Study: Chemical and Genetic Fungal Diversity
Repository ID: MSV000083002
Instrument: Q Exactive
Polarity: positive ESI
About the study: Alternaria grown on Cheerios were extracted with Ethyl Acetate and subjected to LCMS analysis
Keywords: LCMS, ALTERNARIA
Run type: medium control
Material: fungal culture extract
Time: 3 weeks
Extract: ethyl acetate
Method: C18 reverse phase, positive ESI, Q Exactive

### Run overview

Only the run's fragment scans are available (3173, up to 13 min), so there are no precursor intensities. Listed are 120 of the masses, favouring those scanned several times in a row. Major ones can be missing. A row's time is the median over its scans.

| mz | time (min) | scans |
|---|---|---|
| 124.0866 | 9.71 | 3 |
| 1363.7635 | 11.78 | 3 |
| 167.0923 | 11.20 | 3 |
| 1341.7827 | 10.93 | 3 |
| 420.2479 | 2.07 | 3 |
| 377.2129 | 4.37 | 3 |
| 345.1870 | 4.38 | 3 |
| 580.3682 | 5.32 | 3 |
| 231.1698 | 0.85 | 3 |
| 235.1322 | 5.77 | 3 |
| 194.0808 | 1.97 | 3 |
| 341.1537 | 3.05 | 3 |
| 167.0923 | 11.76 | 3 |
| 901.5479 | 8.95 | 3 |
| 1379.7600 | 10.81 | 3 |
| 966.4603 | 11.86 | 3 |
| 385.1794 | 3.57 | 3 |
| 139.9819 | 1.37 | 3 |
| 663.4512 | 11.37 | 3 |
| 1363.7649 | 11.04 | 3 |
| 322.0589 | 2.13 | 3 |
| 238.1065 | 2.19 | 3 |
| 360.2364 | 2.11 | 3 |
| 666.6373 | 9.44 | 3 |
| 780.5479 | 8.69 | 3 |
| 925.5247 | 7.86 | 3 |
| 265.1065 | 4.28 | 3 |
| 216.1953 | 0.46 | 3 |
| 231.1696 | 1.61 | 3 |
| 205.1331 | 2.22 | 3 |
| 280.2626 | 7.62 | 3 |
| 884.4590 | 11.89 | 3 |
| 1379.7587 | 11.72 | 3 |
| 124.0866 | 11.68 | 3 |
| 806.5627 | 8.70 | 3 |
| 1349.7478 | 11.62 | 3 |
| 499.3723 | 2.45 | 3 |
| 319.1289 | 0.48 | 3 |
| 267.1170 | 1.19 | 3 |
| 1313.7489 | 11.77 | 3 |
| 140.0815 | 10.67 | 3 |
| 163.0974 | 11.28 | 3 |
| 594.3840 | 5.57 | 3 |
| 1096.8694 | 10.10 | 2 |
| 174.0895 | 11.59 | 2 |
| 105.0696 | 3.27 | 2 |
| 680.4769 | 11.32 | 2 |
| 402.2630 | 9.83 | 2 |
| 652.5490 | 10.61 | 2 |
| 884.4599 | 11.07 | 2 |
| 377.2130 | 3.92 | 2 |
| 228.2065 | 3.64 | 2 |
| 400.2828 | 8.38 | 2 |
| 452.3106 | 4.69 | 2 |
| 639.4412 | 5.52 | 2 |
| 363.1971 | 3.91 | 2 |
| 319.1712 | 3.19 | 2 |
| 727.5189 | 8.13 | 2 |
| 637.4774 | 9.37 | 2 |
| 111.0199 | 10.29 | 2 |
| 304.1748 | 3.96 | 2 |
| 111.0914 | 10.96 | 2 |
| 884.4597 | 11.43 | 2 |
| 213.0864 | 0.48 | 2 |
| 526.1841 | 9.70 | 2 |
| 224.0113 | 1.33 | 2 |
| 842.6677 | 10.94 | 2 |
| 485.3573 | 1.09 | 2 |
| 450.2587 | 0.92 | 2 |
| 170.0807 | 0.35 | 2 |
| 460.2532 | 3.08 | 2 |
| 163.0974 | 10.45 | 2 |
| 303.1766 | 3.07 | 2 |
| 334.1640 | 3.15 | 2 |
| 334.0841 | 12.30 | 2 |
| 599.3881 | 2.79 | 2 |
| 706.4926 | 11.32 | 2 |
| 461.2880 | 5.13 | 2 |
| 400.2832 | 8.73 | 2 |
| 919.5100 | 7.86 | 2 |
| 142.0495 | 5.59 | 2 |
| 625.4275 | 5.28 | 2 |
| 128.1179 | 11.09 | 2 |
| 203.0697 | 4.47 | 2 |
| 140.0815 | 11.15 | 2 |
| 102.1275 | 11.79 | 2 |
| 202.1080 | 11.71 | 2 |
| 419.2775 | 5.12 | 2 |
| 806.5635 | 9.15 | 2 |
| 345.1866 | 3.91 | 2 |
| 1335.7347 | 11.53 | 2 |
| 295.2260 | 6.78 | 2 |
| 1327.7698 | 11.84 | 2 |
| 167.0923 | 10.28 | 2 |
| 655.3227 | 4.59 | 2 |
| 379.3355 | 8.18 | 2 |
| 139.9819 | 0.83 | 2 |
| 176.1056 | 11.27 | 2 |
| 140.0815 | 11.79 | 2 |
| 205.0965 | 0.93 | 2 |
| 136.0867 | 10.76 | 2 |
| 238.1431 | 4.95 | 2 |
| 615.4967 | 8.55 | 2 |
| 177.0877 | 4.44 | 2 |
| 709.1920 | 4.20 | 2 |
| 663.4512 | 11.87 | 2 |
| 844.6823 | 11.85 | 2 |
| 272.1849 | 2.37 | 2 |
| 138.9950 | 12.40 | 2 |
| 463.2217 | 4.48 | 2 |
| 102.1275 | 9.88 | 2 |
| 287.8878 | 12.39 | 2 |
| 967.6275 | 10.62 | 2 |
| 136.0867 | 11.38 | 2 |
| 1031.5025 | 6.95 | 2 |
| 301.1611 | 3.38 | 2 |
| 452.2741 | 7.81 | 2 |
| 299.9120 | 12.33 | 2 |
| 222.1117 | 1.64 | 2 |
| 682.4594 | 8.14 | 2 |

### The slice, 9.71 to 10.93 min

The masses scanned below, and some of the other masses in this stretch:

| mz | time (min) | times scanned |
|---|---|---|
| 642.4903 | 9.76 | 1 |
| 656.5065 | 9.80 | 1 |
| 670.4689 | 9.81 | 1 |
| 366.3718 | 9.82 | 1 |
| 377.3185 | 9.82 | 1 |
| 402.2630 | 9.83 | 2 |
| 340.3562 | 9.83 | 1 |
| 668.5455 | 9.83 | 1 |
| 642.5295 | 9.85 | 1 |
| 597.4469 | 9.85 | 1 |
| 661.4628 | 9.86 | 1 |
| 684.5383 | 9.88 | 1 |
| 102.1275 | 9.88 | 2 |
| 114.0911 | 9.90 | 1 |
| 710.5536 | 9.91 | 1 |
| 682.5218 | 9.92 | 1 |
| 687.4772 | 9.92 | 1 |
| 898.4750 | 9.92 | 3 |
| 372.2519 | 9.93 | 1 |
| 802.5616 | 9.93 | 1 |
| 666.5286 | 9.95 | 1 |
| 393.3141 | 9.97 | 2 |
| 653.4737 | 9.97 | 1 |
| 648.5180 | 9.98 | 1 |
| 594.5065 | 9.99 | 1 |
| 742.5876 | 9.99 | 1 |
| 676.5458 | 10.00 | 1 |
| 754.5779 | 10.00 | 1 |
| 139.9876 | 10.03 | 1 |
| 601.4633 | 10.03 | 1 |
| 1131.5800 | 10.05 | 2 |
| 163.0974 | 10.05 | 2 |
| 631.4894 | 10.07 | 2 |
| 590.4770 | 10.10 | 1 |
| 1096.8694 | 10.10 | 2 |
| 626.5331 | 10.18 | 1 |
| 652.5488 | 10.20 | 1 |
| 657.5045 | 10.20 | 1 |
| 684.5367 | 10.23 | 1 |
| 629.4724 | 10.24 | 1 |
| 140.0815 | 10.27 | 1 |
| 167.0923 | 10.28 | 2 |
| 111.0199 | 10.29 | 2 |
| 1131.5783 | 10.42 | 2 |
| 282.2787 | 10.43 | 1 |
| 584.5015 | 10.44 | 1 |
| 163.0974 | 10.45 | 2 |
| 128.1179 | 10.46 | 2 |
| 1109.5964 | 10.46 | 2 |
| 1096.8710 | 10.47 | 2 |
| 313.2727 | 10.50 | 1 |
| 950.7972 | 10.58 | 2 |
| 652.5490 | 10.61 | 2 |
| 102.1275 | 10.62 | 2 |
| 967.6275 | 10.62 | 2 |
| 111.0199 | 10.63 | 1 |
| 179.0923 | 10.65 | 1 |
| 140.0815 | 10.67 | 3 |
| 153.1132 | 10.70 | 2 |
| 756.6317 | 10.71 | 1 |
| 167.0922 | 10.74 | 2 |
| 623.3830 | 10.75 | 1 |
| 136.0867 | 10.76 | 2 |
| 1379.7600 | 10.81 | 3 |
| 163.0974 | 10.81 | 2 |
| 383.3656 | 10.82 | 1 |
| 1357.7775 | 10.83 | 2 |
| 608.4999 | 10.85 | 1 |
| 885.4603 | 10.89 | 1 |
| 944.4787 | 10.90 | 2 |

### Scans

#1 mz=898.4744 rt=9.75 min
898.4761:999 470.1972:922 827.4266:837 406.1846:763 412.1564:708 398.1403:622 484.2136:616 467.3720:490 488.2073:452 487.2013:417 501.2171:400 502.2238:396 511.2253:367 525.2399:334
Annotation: No confident match or formula.

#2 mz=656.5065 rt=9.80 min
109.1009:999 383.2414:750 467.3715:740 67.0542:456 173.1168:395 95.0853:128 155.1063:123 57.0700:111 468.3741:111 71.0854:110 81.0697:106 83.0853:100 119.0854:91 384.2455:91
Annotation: C37H70NO8+; most likely C37H66O8 as [M+NH4]+. No structure assigned. (p = 0.93).
Fragment ions:
467.3715 C28H51O5+ loss of C9H19NO3
383.2414 C21H35O6+
173.1168 C9H17O3+
155.1063 C9H15O2+
119.0854 C9H11+
109.1009 C8H13+
95.0853 C7H11+
83.0853 C6H11+
81.0697 C6H9+
71.0854 C5H11+
67.0542 C5H7+
57.0700 C4H9+

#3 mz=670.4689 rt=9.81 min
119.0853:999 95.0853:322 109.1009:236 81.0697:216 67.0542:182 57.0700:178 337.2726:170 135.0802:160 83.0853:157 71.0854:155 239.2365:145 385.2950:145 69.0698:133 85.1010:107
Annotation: Best ion formula, uncertain: C40H64NO7+. This scan alone may not settle the call. (p = 0.65).
Fragment ions:
385.2950 C22H41O5+
337.2726 C21H37O3+
239.2365 C16H31O+
135.0802 C9H11O+
119.0853 C9H11+
109.1009 C8H13+
95.0853 C7H11+
85.1010 C6H13+
83.0853 C6H11+
81.0697 C6H9+
71.0854 C5H11+
69.0698 C5H9+
67.0542 C5H7+
57.0700 C4H9+

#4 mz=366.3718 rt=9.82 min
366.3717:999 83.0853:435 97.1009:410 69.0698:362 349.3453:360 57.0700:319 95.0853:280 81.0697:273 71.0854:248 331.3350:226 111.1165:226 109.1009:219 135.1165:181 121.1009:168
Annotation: C24H48NO+; most likely C24H47NO as [M+H]+. No structure assigned. (p = 0.95).
Fragment ions:
366.3717 C24H48NO+ precursor
349.3453 C24H45O+ loss of NH3
331.3350 C24H43+ loss of H2O + NH3
135.1165 C10H15+
121.1009 C9H13+
111.1165 C8H15+
109.1009 C8H13+
97.1009 C7H13+
95.0853 C7H11+
83.0853 C6H11+
81.0697 C6H9+
71.0854 C5H11+
69.0698 C5H9+
57.0700 C4H9+

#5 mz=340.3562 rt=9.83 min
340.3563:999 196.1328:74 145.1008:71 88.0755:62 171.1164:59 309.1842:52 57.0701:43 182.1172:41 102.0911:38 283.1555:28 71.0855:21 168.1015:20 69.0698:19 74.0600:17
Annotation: The ion is C22H46NO+.

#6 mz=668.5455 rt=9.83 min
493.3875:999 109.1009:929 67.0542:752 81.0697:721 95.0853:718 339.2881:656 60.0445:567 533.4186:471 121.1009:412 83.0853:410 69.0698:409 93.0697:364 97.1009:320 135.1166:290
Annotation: Best ion formula, uncertain: C39H74NO7+. (p = 0.85).
Fragment ions:
493.3875 C30H53O5+ loss of C9H21NO2
339.2881 C21H39O3+
135.1166 C10H15+
121.1009 C9H13+
109.1009 C8H13+
97.1009 C7H13+
95.0853 C7H11+
93.0697 C7H9+
83.0853 C6H11+
81.0697 C6H9+
69.0698 C5H9+
67.0542 C5H7+

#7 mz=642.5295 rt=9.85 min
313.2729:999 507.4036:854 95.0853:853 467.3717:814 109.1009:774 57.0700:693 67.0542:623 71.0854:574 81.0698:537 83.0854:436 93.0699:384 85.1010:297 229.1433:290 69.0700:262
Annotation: Best ion formula, uncertain: C37H72NO7+. (p = 0.69).
Fragment ions:
467.3717 C28H51O5+ loss of C9H21NO2
313.2729 C19H37O3+
229.1433 C12H21O4+
109.1009 C8H13+
95.0853 C7H11+
93.0699 C7H9+
85.1010 C6H13+
83.0854 C6H11+
81.0698 C6H9+
71.0854 C5H11+
69.0700 C5H9+
67.0542 C5H7+
57.0700 C4H9+

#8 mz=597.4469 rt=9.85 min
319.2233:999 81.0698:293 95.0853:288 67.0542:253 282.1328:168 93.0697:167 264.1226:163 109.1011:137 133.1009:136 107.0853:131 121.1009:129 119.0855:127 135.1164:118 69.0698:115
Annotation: Best ion formula, uncertain: C36H62NaO5+. This scan alone may not settle the call. (p = 0.71).
Fragment ions:
319.2233 C18H32NaO3+
135.1164 C10H15+
133.1009 C10H13+
121.1009 C9H13+
119.0855 C9H11+
109.1011 C8H13+
107.0853 C8H11+
95.0853 C7H11+
93.0697 C7H9+
81.0698 C6H9+
69.0698 C5H9+
67.0542 C5H7+

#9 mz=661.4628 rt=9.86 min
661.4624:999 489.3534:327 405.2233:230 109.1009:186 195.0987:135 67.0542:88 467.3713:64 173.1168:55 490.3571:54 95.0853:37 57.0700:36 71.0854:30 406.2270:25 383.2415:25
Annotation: Elutes with scan 2, and the two masses fit one molecule, C37H66O8, as [M+NH4]+ there and [M+Na]+ here. The ion is then C37H66NaO8+.
Fragment ions:
661.4624 C37H66NaO8+ precursor
489.3534 C28H50NaO5+ loss of C9H16O3
467.3713 C28H51O5+ loss of C9H15NaO3
405.2233 C21H34NaO6+
383.2415 C21H35O6+
195.0987 C9H16NaO3+
173.1168 C9H17O3+
109.1009 C8H13+
95.0853 C7H11+
71.0854 C5H11+
67.0542 C5H7+
57.0700 C4H9+

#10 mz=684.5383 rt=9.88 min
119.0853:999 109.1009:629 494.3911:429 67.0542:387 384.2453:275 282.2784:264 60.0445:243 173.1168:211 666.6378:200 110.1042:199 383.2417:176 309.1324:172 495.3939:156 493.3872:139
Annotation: Best ion formula, uncertain: C39H74NO8+. (p = 0.51).
Fragment ions:
493.3872 C30H53O5+ loss of C9H21NO3
383.2417 C21H35O6+
309.1324 C16H21O6+
282.2784 C18H36NO+
173.1168 C9H17O3+
119.0853 C9H11+
109.1009 C8H13+
67.0542 C5H7+

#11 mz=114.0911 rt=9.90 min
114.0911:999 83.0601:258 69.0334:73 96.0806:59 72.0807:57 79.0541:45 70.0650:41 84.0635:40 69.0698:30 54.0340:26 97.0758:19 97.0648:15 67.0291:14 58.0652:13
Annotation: C6H12NO+; most likely C6H11NO as [M+H]+. No structure assigned. (p = 0.80).
Ranked candidates for C6H11NO [M+H]+:
0.41 Caprolactam, OC1=NCCCCC1
0.04 3-iminohexan-2-one, CCCC(=N)C(C)=O
0.55 other
Fragment ions:
114.0911 C6H12NO+ precursor
97.0648 C6H9O+ loss of NH3
96.0806 C6H10N+ loss of H2O
79.0541 C6H7+ loss of H2O + NH3
72.0807 C4H10N+ loss of C2H2O
70.0650 C4H8N+ loss of C2H4O
69.0698 C5H9+ loss of CH3NO
69.0334 C4H5O+ loss of C2H7N
58.0652 C3H8N+ loss of C3H4O
54.0340 C3H4N+ loss of C3H8O

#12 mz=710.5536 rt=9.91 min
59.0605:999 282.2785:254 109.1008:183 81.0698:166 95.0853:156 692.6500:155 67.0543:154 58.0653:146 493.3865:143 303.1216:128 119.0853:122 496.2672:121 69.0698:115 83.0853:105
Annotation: The ion is C41H76NO8+. (p = 0.92). Class: Sphingolipids. This scan alone may not settle the call.
Fragment ions:
493.3865 C30H53O5+
303.1216 C17H19O5+
282.2785 C18H36NO+
119.0853 C9H11+
109.1008 C8H13+
95.0853 C7H11+
83.0853 C6H11+
81.0698 C6H9+
69.0698 C5H9+
67.0543 C5H7+
58.0653 C3H8N+

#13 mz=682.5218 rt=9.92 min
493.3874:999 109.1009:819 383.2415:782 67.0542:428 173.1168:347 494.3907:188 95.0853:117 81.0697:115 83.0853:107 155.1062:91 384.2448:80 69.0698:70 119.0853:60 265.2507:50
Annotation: Best ion formula, uncertain: C39H72NO8+.
Fragment ions:
493.3874 C30H53O5+ loss of C9H19NO3
383.2415 C21H35O6+
173.1168 C9H17O3+
155.1062 C9H15O2+
119.0853 C9H11+
109.1009 C8H13+
95.0853 C7H11+
83.0853 C6H11+
81.0697 C6H9+
69.0698 C5H9+
67.0542 C5H7+

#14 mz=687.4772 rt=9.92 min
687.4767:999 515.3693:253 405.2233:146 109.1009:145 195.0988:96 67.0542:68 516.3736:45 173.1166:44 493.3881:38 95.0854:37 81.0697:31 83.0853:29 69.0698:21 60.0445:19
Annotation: Best ion formula, uncertain: C39H68NaO8+.
Fragment ions:
687.4767 C39H68NaO8+ precursor
515.3693 C30H52NaO5+ loss of C9H16O3
493.3881 C30H53O5+ loss of C9H15NaO3
405.2233 C21H34NaO6+
195.0988 C9H16NaO3+
173.1166 C9H17O3+
109.1009 C8H13+
95.0854 C7H11+
83.0853 C6H11+
81.0697 C6H9+
69.0698 C5H9+
67.0542 C5H7+

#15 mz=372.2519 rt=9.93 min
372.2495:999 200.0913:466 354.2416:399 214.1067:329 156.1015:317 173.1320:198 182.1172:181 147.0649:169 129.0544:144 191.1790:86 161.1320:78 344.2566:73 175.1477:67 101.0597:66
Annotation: Mass differences fit H2O to 354.2416, CO to 344.2566. Small ions: 173.1320 C13H17+, 161.1320 C12H17+, 156.1015 C8H14NO2+, 147.0649 C6H11O4+, 129.0544 C6H9O3+, 101.0597 C5H9O2+.

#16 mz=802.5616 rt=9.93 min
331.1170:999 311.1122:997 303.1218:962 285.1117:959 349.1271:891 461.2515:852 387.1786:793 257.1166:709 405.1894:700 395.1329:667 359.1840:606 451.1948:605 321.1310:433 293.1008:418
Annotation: Unassigned.

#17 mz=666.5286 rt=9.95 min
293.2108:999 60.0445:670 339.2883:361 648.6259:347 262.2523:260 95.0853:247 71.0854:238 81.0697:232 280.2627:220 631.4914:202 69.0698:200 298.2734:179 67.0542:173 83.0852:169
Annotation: Best ion formula, uncertain: C39H72NO7+. This scan alone may not settle the call. (p = 0.69).
Fragment ions:
631.4914 C39H67O6+ loss of H2O + NH3
339.2883 C21H39O3+
298.2734 C18H36NO2+
293.2108 C18H29O3+
280.2627 C18H34NO+
262.2523 C18H32N+
95.0853 C7H11+
83.0852 C6H11+
81.0697 C6H9+
71.0854 C5H11+
69.0698 C5H9+
67.0542 C5H7+

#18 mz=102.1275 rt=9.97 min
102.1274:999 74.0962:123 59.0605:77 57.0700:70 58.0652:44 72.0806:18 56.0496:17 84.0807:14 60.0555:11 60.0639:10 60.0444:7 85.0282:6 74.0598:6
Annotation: Tentatively Triethylamine, CCN(CC)CC (C6H15N, [M+H]+). (p = 0.61).
Ranked candidates for C6H15N [M+H]+:
0.61 Triethylamine, CCN(CC)CC
0.04 N,N-dimethylbutylamine, CCCCN(C)C
0.03 hexylamine, CCCCCCN
0.32 other
Fragment ions:
102.1274 C6H16N+ precursor
74.0962 C4H12N+ loss of C2H4
72.0806 C4H10N+ loss of C2H6
58.0652 C3H8N+ loss of C3H8
57.0700 C4H9+ loss of C2H7N

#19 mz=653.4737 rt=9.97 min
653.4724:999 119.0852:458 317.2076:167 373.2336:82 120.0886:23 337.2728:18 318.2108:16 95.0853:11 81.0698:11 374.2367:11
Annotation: Best ion formula, uncertain: C39H66NaO6+.
Fragment ions:
653.4724 C39H66NaO6+ precursor
373.2336 C21H34NaO4+
317.2076 C18H30NaO3+
119.0852 C9H11+

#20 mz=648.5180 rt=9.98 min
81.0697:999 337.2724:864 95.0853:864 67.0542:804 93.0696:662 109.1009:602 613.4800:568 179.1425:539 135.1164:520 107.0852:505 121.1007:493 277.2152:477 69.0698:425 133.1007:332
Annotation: Best ion formula, uncertain: C39H70NO6+.
Fragment ions:
613.4800 C39H65O5+ loss of H2O + NH3
337.2724 C21H37O3+
277.2152 C18H29O2+
179.1425 C12H19O+
135.1164 C10H15+
133.1007 C10H13+
121.1007 C9H13+
109.1009 C8H13+
107.0852 C8H11+
95.0853 C7H11+
93.0696 C7H9+
81.0697 C6H9+
69.0698 C5H9+
67.0542 C5H7+

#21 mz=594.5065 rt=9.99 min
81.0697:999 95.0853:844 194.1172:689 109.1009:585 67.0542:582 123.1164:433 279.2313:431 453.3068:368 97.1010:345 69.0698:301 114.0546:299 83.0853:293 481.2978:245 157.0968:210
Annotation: Best ion formula, uncertain: C36H68NO5+. (p = 0.88).
Fragment ions:
279.2313 C18H31O2+
194.1172 C11H16NO2+
123.1164 C9H15+
109.1009 C8H13+
97.1010 C7H13+
95.0853 C7H11+
83.0853 C6H11+
81.0697 C6H9+
69.0698 C5H9+
67.0542 C5H7+

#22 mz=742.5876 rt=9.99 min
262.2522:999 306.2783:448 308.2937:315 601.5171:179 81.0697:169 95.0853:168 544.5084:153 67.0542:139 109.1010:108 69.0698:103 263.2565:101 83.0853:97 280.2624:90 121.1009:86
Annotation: Small ions: 121.1009 C9H13+, 109.1010 C8H13+, 95.0853 C7H11+, 83.0853 C6H11+, 81.0697 C6H9+, 69.0698 C5H9+, 67.0542 C5H7+. Candidate ion formulas, none certain: C39H81N3NaO8+ 0.20; C46H81NO4P+ 0.17.

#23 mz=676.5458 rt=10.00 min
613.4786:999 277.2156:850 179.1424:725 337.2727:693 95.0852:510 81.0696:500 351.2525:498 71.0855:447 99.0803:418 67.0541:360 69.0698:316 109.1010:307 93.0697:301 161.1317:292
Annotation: Small ions: 161.1317 C12H17+, 109.1010 C8H13+, 99.0803 C6H11O+, 95.0852 C7H11+, 93.0697 C7H9+, 81.0696 C6H9+, 71.0855 C5H11+, 69.0698 C5H9+, 67.0541 C5H7+. Candidate ion formulas, none certain: C36H74N3O8+ 0.09.

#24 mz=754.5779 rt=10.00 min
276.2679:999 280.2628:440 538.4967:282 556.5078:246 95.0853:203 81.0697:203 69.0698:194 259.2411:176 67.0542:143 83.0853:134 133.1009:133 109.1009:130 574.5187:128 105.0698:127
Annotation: C43H80NO9+; most likely C43H79NO9 as [M+H]+. No structure assigned. This scan alone may not settle the call. (p = 0.82).
Fragment ions:
574.5187 C37H68NO3+ loss of C6H12O6
556.5078 C37H66NO2+ loss of C6H14O7
280.2628 C18H34NO+
276.2679 C19H34N+
259.2411 C19H31+
133.1009 C10H13+
109.1009 C8H13+
105.0698 C8H9+
95.0853 C7H11+
83.0853 C6H11+
81.0697 C6H9+
69.0698 C5H9+
67.0542 C5H7+

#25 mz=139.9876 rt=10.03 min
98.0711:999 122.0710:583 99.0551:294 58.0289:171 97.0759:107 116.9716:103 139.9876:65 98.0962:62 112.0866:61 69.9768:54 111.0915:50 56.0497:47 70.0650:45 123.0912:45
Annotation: No confident match or formula.

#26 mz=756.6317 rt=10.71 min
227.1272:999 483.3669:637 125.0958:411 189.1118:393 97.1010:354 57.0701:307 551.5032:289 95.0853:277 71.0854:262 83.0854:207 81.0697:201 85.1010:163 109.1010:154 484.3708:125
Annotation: Best ion formula, uncertain: C44H86NO8+.
Fragment ions:
551.5032 C35H67O4+
483.3669 C28H51O6+
227.1272 C12H19O4+
189.1118 C9H17O4+
125.0958 C8H13O+
109.1010 C8H13+
97.1010 C7H13+
95.0853 C7H11+
85.1010 C6H13+
83.0854 C6H11+
81.0697 C6H9+
71.0854 C5H11+
57.0701 C4H9+

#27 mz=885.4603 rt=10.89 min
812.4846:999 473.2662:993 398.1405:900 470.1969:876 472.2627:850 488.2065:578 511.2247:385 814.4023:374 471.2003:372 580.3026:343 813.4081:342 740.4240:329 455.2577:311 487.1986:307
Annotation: No annotation.

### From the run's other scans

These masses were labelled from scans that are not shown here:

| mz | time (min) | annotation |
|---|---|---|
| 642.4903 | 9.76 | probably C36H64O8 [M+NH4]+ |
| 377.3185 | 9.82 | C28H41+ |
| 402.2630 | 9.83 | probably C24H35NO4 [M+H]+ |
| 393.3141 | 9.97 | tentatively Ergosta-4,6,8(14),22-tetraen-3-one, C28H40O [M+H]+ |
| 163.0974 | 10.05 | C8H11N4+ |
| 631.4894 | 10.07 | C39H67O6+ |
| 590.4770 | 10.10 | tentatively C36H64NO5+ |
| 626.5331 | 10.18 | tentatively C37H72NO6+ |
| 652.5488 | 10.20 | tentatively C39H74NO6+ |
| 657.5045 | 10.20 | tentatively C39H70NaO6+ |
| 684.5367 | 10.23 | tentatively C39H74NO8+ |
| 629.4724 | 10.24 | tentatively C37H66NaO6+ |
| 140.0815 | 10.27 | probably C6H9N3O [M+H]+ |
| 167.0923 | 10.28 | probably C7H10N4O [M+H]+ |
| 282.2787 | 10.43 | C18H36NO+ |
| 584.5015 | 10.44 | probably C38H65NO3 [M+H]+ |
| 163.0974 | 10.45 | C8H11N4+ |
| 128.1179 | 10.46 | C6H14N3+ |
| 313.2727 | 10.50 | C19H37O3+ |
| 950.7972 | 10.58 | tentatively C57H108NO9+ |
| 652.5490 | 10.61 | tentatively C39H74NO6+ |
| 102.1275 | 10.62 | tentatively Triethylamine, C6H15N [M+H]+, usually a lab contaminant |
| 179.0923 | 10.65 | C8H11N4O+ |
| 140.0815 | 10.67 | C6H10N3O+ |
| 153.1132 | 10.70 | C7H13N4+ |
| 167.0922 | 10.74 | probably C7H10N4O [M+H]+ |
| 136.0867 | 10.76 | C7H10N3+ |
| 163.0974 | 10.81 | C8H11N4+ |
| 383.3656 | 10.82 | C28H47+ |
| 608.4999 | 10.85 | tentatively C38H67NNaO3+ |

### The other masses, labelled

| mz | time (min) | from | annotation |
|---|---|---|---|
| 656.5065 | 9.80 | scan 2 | probably C37H66O8 [M+NH4]+ |
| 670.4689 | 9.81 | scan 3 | tentatively C40H64NO7+ |
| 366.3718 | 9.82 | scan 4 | probably C24H47NO [M+H]+ |
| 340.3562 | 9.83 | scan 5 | probably C22H46NO+ |
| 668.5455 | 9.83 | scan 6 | tentatively C39H74NO7+ |
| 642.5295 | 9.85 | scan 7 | tentatively C37H72NO7+ |
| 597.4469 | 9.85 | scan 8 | tentatively C36H62NaO5+ |
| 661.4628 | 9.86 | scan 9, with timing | probably [M+Na]+ of the molecule that gives 656.5065 (C37H66O8) |
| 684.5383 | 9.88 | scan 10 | tentatively C39H74NO8+ |
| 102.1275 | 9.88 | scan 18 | tentatively Triethylamine, C6H15N [M+H]+, usually a lab contaminant |
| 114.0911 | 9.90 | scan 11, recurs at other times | probably C6H11NO [M+H]+ (perhaps background, or a peak's tail) |
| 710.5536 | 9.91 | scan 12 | probably C41H76NO8+ |
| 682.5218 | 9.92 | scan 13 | tentatively C39H72NO8+ |
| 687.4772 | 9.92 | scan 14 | tentatively C39H68NaO8+ |
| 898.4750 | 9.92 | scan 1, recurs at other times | unknown (perhaps background, or a peak's tail) |
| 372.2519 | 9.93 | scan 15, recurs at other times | unknown (perhaps background, or a peak's tail) |
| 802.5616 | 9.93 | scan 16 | unknown |
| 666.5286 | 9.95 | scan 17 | tentatively C39H72NO7+ |
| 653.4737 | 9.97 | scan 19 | tentatively C39H66NaO6+ |
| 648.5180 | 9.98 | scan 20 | tentatively C39H70NO6+ |
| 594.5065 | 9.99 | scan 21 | tentatively C36H68NO5+ |
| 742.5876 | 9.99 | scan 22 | unknown |
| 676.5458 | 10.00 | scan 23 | unknown |
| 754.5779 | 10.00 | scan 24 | probably C43H79NO9 [M+H]+ |
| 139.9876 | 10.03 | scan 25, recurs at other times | unknown (perhaps background, or a peak's tail) |
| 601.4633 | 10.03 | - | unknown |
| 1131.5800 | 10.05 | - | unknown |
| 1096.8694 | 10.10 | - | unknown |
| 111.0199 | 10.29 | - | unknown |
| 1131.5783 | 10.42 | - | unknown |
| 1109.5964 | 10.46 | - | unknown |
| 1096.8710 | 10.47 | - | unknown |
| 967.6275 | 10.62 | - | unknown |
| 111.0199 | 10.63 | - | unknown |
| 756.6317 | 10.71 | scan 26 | tentatively C44H86NO8+ |
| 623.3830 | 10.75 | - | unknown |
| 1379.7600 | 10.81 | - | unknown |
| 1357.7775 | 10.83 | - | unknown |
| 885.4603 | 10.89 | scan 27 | unknown |
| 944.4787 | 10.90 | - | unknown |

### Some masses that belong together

- At 9.80 min, 2 masses probably come from one molecule, C37H66O8: 656.5065 [M+NH4]+ and 661.4628 [M+Na]+.